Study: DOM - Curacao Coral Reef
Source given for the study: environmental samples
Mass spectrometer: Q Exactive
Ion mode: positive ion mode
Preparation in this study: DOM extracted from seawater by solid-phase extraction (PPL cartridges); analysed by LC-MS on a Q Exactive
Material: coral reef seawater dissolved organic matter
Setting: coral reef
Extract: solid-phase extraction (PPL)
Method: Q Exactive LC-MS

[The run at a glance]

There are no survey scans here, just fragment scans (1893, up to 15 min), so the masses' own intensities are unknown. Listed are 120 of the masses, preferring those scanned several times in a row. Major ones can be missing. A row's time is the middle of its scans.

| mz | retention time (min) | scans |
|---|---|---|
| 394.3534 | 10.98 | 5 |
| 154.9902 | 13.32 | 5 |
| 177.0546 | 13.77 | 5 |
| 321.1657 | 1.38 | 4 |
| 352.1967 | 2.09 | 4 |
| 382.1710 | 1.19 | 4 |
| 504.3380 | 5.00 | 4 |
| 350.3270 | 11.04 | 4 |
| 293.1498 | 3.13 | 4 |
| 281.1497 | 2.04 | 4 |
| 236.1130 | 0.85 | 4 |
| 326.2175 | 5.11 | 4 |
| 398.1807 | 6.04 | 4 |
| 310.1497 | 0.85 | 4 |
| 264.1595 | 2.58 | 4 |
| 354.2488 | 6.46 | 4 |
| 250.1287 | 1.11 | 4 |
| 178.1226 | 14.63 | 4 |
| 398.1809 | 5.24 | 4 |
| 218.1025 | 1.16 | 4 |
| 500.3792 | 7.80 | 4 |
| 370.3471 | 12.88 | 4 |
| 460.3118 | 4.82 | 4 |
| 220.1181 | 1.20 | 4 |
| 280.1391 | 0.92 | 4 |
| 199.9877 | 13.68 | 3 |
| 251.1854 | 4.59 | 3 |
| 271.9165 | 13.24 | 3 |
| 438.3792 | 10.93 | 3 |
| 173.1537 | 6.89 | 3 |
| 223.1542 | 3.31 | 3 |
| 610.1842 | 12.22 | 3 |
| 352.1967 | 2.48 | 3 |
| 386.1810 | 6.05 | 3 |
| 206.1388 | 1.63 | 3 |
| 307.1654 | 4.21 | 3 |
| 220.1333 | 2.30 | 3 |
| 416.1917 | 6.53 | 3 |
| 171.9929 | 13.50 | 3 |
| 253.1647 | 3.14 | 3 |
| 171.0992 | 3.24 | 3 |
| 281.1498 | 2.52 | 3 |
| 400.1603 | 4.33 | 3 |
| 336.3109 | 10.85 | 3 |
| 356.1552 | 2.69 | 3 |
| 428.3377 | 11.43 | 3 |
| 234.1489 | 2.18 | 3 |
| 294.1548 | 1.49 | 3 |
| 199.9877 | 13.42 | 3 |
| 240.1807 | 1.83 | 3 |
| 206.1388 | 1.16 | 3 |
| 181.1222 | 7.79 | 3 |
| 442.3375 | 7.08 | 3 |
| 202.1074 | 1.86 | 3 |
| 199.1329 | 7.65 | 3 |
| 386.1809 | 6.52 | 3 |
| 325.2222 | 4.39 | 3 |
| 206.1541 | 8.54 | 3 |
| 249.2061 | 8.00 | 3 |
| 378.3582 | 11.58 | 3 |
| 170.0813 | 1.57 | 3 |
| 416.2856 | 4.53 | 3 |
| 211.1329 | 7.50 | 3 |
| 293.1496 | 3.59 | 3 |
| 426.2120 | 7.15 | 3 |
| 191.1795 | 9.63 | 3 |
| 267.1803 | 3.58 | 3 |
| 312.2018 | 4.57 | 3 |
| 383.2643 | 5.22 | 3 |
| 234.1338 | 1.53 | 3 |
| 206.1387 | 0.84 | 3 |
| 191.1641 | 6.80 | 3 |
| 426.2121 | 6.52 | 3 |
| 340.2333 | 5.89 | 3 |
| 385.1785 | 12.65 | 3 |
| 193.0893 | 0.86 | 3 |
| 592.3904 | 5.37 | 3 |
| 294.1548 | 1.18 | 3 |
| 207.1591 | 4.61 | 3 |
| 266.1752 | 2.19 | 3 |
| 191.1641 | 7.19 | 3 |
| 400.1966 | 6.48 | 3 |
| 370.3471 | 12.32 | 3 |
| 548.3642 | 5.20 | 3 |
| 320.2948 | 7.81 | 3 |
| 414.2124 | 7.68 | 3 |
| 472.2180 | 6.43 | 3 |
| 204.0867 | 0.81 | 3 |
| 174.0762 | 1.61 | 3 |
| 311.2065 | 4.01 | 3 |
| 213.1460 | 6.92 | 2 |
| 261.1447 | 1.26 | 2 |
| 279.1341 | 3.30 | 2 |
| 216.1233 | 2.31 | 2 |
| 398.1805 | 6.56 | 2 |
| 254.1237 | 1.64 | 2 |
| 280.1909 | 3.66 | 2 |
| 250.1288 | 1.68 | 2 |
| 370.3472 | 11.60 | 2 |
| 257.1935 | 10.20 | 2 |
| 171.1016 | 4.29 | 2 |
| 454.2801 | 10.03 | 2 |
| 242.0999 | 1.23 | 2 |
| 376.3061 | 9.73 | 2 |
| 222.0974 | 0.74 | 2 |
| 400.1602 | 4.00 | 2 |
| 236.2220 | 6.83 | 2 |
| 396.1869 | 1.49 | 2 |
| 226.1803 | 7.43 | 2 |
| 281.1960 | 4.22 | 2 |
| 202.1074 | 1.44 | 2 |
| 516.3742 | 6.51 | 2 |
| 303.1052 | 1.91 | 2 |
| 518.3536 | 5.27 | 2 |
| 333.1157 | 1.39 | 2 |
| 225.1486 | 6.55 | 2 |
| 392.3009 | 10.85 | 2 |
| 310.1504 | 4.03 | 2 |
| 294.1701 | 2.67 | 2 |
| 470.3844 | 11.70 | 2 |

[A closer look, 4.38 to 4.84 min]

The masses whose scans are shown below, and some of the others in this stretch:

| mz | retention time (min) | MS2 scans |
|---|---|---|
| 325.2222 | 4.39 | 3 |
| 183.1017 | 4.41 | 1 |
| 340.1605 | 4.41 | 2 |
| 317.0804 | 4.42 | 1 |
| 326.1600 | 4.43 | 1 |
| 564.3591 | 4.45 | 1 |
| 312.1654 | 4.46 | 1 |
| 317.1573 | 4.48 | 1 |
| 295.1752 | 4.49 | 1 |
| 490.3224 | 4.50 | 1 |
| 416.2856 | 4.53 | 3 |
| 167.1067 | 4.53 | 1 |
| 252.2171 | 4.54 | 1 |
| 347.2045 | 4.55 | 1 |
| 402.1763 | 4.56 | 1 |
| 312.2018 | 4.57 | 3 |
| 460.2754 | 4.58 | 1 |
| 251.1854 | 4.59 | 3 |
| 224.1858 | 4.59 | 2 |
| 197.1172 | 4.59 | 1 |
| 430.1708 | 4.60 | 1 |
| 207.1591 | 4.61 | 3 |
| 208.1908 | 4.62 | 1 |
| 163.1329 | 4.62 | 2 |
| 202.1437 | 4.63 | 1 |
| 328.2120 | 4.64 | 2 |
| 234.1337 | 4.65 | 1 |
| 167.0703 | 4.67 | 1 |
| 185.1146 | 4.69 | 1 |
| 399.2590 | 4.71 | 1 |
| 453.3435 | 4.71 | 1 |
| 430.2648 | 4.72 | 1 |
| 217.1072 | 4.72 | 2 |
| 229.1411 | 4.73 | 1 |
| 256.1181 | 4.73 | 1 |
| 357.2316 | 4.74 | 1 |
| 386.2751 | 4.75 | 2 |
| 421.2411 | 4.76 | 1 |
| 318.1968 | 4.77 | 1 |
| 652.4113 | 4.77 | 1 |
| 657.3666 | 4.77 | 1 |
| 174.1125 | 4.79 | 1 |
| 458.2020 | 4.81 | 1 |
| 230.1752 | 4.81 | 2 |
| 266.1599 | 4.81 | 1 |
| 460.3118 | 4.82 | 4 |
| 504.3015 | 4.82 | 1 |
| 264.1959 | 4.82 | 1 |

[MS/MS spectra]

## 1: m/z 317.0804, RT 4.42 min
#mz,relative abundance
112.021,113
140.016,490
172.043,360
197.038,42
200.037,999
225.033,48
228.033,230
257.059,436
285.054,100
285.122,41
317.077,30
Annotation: Likely formula C12H16N2O6S ([M+H]+, ion C12H17N2O6S+). (p = 0.98). Class: Carboxylic acids and derivatives.
Structure candidates for C12H16N2O6S [M+H]+, most likely first:
  COC(=O)CNC(=O)C1CSC2(C(=O)OC)CCC(=O)N12 (in silico): 0.11
  none of these: 0.89

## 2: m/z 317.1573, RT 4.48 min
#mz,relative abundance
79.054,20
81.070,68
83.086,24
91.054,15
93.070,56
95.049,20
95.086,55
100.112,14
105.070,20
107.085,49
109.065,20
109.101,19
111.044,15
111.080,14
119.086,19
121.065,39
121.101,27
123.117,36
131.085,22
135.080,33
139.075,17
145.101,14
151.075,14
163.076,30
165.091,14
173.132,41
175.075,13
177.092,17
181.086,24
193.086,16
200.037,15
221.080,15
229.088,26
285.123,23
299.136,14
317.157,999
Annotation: Likely formula C13H26O7 ([M+Na]+, ion C13H26NaO7+). Another ion of the same compound would help confirm this. (p = 0.90)

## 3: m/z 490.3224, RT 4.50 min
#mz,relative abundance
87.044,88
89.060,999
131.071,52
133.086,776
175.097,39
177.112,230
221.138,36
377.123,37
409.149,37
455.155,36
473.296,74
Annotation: Likely formula C21H44O11 ([M+NH4]+, ion C21H48NO11+). (p = 0.92) Class: Organooxygen compounds. A better scan would help confirm this.

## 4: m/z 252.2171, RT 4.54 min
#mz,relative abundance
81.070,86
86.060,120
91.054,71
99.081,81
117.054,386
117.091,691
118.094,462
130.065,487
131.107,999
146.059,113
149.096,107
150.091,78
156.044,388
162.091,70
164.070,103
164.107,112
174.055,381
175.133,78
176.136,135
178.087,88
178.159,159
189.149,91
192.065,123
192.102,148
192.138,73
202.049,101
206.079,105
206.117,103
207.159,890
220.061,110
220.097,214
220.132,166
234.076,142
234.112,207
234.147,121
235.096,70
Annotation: Neutral losses: C2H7N to 207.159. Likely formula C12H26O4 ([M+NH4]+, ion C12H30NO4+).

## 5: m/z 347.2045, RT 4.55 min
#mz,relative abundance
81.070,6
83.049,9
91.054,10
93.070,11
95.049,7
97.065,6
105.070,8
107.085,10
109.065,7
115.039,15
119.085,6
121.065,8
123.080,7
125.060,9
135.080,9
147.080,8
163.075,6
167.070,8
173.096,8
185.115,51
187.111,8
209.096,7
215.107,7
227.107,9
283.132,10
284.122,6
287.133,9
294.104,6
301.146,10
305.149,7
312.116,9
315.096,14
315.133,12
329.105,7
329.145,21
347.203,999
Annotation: Likely formula C15H32O7 ([M+Na]+, ion C15H32NaO7+). Another ion of the same compound would help confirm this. (p = 0.85)

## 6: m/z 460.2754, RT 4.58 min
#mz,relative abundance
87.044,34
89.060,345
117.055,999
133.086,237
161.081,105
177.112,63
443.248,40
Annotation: [M+NH4]+ of C19H38O11, probably COC(=O)COCCOCCOCCOCCOCCOCCOCCOCCO. (p = 0.74). Class: Carboxylic acids and derivatives.
Structure candidates for C19H38O11 [M+NH4]+, most likely first:
  COC(=O)COCCOCCOCCOCCOCCOCCOCCOCCO: 0.74
  O=C(O)CCOCCOCCOCCOCCOCCOCCOCCOCCO: 0.05
  none of these: 0.21

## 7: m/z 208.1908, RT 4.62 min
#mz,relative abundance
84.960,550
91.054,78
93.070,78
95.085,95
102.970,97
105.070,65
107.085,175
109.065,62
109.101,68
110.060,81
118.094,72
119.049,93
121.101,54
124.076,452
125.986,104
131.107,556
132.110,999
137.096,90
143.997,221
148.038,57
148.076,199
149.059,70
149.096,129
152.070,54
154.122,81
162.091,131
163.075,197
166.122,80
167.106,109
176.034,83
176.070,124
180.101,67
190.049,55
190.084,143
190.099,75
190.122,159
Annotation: Best ion formula, uncertain: C10H26NO3+. This spectrum alone may not be enough to confirm it.

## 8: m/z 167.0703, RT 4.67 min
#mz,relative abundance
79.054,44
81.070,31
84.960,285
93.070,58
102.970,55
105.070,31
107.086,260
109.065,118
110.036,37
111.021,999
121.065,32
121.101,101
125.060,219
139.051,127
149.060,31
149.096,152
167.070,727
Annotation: Neutral losses: C2H2O to 125.060. Likely formula C9H10O3 ([M+H]+, ion C9H11O3+). Much of the strong signal is not assigned to this ion.

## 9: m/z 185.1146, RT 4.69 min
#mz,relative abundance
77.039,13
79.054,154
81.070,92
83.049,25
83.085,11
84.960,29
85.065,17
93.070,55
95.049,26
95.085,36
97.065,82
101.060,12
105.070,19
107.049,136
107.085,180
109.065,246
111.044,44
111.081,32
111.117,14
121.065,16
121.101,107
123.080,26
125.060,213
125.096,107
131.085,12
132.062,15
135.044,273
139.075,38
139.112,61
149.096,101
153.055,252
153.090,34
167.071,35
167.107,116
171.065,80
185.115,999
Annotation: Best ion formula, uncertain: C8H18NaO3+. Another ion of the same compound would help confirm this.

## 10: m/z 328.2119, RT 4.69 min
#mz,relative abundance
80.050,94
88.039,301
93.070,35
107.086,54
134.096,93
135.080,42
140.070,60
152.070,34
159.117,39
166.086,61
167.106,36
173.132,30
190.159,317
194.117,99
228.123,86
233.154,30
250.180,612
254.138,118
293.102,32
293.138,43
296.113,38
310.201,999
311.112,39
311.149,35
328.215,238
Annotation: The ion is C17H30NO5+. (p = 1.00)

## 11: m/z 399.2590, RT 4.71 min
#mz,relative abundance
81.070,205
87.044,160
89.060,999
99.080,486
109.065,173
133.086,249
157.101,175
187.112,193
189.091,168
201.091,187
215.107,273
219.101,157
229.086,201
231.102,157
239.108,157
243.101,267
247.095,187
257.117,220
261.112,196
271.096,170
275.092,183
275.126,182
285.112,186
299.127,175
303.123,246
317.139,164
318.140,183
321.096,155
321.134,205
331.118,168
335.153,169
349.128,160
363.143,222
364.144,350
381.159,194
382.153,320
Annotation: Likely formula C18H38O9 ([M+H]+, ion C18H39O9+). Much of the strong signal is not assigned to this ion.

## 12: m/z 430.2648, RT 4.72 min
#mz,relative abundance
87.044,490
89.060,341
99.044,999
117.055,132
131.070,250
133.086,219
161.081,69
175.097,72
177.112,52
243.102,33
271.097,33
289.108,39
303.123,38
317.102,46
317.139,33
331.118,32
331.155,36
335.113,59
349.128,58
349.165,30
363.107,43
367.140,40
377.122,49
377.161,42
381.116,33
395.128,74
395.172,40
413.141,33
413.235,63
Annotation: [M+NH4]+ of C18H36O10; a weak lead is COC(=O)CCOCCOCCOCCOCCOCCOCCOCCO or something close to it. (p = 0.51).
Structure candidates for C18H36O10 [M+NH4]+, most likely first:
  COC(=O)CCOCCOCCOCCOCCOCCOCCOCCO: 0.27
  none of these: 0.73

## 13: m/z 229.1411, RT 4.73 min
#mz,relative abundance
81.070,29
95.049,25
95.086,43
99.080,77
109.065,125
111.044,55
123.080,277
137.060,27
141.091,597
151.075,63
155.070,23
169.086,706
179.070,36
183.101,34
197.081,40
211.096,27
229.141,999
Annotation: Likely formula C10H22O4 ([M+Na]+, ion C10H22NaO4+). Another ion of the same compound would help confirm this. (p = 0.92)

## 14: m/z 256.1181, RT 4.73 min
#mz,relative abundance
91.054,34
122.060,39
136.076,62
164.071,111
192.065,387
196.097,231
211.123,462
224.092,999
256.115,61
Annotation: Neutral losses: CH4O to 224.092, C2H4O2 to 196.097. Likely formula C12H17NO5 ([M+H]+, ion C12H18NO5+). (p = 0.77)

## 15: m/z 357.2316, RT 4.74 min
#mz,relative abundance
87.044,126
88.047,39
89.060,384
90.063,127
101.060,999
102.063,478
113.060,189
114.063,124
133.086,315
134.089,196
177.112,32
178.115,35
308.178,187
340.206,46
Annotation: Low-mass fragments fit 133.086 C6H13O3+, 113.060 C6H9O2+, 101.060 C5H9O2+, 89.060 C4H9O2+, 87.044 C4H7O2+. Often a marker: 133.086 (polyethylene glycol unit), 89.060 (polyethylene glycol unit); isomers are possible. No confident formula. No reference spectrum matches.

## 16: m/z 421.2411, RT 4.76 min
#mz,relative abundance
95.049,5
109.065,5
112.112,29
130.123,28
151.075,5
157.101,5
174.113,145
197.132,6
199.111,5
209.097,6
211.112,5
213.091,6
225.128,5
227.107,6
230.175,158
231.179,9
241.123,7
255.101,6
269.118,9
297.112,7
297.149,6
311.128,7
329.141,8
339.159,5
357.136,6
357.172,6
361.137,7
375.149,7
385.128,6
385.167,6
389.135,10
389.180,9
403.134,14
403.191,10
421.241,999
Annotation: Comes out with scan 11, and the two masses fit one molecule, C18H38O9, as [M+H]+ there and [M+Na]+ here. That would make the ion C18H38NaO9+.

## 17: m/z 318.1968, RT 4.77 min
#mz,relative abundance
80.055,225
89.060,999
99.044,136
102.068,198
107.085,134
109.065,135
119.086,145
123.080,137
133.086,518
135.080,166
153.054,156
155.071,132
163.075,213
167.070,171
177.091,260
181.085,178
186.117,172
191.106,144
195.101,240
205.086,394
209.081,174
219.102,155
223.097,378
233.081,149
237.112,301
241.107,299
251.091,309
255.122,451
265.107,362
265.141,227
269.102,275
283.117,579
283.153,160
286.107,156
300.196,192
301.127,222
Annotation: Low-mass fragments fit 119.086 C9H11+, 109.065 C7H9O+, 107.085 C8H11+, 99.044 C5H7O2+, 89.060 C4H9O2+. Often a marker: 89.060 (polyethylene glycol unit); isomers are possible. No confident formula. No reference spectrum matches.

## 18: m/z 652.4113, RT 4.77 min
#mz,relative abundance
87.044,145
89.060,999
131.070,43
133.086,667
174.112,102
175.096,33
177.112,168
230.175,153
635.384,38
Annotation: Tentative: HO-PEG14-OH (C28H58O15, [M+NH4]+), OCCOCCOCCOCCOCCOCCOCCOCCOCCOCCOCCOCCOCCOCCO, or a close isomer.

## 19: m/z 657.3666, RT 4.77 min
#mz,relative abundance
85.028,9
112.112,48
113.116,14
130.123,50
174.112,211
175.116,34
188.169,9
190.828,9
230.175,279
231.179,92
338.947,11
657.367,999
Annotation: Elutes with scan 18, and the two masses fit one molecule, C28H58O15, as [M+NH4]+ there and [M+Na]+ here. That would make the ion C28H58NaO15+.

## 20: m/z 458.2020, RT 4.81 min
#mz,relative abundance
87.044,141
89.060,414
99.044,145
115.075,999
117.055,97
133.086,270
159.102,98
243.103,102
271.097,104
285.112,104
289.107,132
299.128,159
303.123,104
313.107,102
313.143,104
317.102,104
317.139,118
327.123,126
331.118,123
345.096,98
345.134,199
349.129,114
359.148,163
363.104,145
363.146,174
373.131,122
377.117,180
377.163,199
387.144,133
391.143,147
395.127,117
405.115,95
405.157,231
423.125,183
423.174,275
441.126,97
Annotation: Likely formula C21H28O10 ([M+NH4]+, ion C21H32NO10+). (p = 0.93)

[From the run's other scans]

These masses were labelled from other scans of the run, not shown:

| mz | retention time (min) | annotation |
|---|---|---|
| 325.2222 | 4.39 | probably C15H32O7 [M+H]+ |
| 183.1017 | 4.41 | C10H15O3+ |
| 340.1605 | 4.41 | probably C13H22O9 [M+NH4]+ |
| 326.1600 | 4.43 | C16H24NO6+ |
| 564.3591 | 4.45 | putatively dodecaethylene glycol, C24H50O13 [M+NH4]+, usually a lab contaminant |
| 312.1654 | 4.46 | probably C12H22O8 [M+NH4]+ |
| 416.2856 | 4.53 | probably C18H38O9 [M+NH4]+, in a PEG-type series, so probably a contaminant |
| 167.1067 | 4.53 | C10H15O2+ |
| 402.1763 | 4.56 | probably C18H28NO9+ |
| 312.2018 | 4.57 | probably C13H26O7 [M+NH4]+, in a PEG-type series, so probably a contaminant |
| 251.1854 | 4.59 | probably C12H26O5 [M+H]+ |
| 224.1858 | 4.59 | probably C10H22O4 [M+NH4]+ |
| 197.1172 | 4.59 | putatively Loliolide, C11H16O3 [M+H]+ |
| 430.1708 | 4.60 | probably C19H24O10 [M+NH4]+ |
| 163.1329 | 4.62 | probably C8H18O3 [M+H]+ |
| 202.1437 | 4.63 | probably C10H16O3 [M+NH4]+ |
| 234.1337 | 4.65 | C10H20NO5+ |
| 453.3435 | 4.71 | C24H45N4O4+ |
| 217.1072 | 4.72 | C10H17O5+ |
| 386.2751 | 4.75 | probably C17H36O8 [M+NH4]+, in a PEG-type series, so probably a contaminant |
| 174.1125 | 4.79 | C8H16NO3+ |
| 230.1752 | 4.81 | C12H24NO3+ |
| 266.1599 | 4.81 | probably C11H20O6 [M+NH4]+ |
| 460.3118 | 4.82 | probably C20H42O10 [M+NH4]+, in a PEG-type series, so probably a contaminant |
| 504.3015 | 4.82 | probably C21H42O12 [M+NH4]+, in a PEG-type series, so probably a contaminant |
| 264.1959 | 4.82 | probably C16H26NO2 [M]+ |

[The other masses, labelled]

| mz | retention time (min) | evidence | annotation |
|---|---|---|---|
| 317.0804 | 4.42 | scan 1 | probably C12H16N2O6S [M+H]+ |
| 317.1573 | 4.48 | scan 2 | probably C13H26O7 [M+Na]+ |
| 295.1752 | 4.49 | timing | probably [M+H]+ of the molecule that gives 317.1573 (C13H26O7) |
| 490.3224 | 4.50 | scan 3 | probably C21H44O11 [M+NH4]+, in a PEG-type series, so probably a contaminant |
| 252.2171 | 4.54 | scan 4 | probably C12H26O4 [M+NH4]+ |
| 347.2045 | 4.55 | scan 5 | probably C15H32O7 [M+Na]+ |
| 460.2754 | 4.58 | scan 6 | likely COC(=O)COCCOCCOCCOCCOCCOCCOCCOCCO, C19H38O11 [M+NH4]+, usually a lab contaminant |
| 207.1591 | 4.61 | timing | probably [M+H]+ of the molecule that gives 224.1858 (C10H22O4) |
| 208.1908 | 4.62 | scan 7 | tentatively C10H26NO3+ |
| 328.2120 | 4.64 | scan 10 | C17H30NO5+ |
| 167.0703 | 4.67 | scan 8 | probably C9H10O3 [M+H]+ (the spectrum may be mixed) |
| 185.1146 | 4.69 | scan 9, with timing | probably [M+Na]+ of the molecule that gives 163.1329 (C8H18O3) |
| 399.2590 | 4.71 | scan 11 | probably C18H38O9 [M+H]+ (the spectrum may be mixed), in a PEG-type series, so probably a contaminant |
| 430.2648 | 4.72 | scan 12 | tentatively COC(=O)CCOCCOCCOCCOCCOCCOCCOCCO or an isomer, C18H36O10 [M+NH4]+, usually a lab contaminant |
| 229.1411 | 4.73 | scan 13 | probably C10H22O4 [M+Na]+ |
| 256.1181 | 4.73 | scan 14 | probably C12H17NO5 [M+H]+ |
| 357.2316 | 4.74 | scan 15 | no label |
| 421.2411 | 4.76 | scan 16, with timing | probably [M+Na]+ of the molecule that gives 399.2590 (C18H38O9), in a PEG-type series, so probably a contaminant |
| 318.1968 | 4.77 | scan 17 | no label |
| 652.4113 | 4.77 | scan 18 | tentatively HO-PEG14-OH or an isomer, C28H58O15 [M+NH4]+, usually a lab contaminant |
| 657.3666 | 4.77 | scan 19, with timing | probably [M+Na]+ of the molecule that gives 652.4113 (tentatively HO-PEG14-OH or an isomer), usually a lab contaminant |
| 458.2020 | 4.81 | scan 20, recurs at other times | probably C21H28O10 [M+NH4]+ (perhaps background, or a peak's tail) |

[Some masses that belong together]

- At 4.48 min, 2 masses probably come from one molecule, C13H26O7: 317.1573 [M+Na]+ and 295.1752 [M+H]+.
- At 4.59 min, 2 masses probably come from one molecule, C10H22O4: 224.1858 [M+NH4]+ and 207.1591 [M+H]+.
- At 4.62 min, 2 masses probably come from one molecule, C8H18O3: 163.1329 [M+H]+ and 185.1146 [M+Na]+.
- At 4.71 min, 2 masses probably come from one molecule, C18H38O9, in a PEG-type series, so probably a contaminant: 399.2590 [M+H]+ and 421.2411 [M+Na]+.
- At 4.77 min, 2 masses probably come from one molecule, tentatively HO-PEG14-OH or an isomer (C28H58O15), usually a lab contaminant: 652.4113 [M+NH4]+ and 657.3666 [M+Na]+.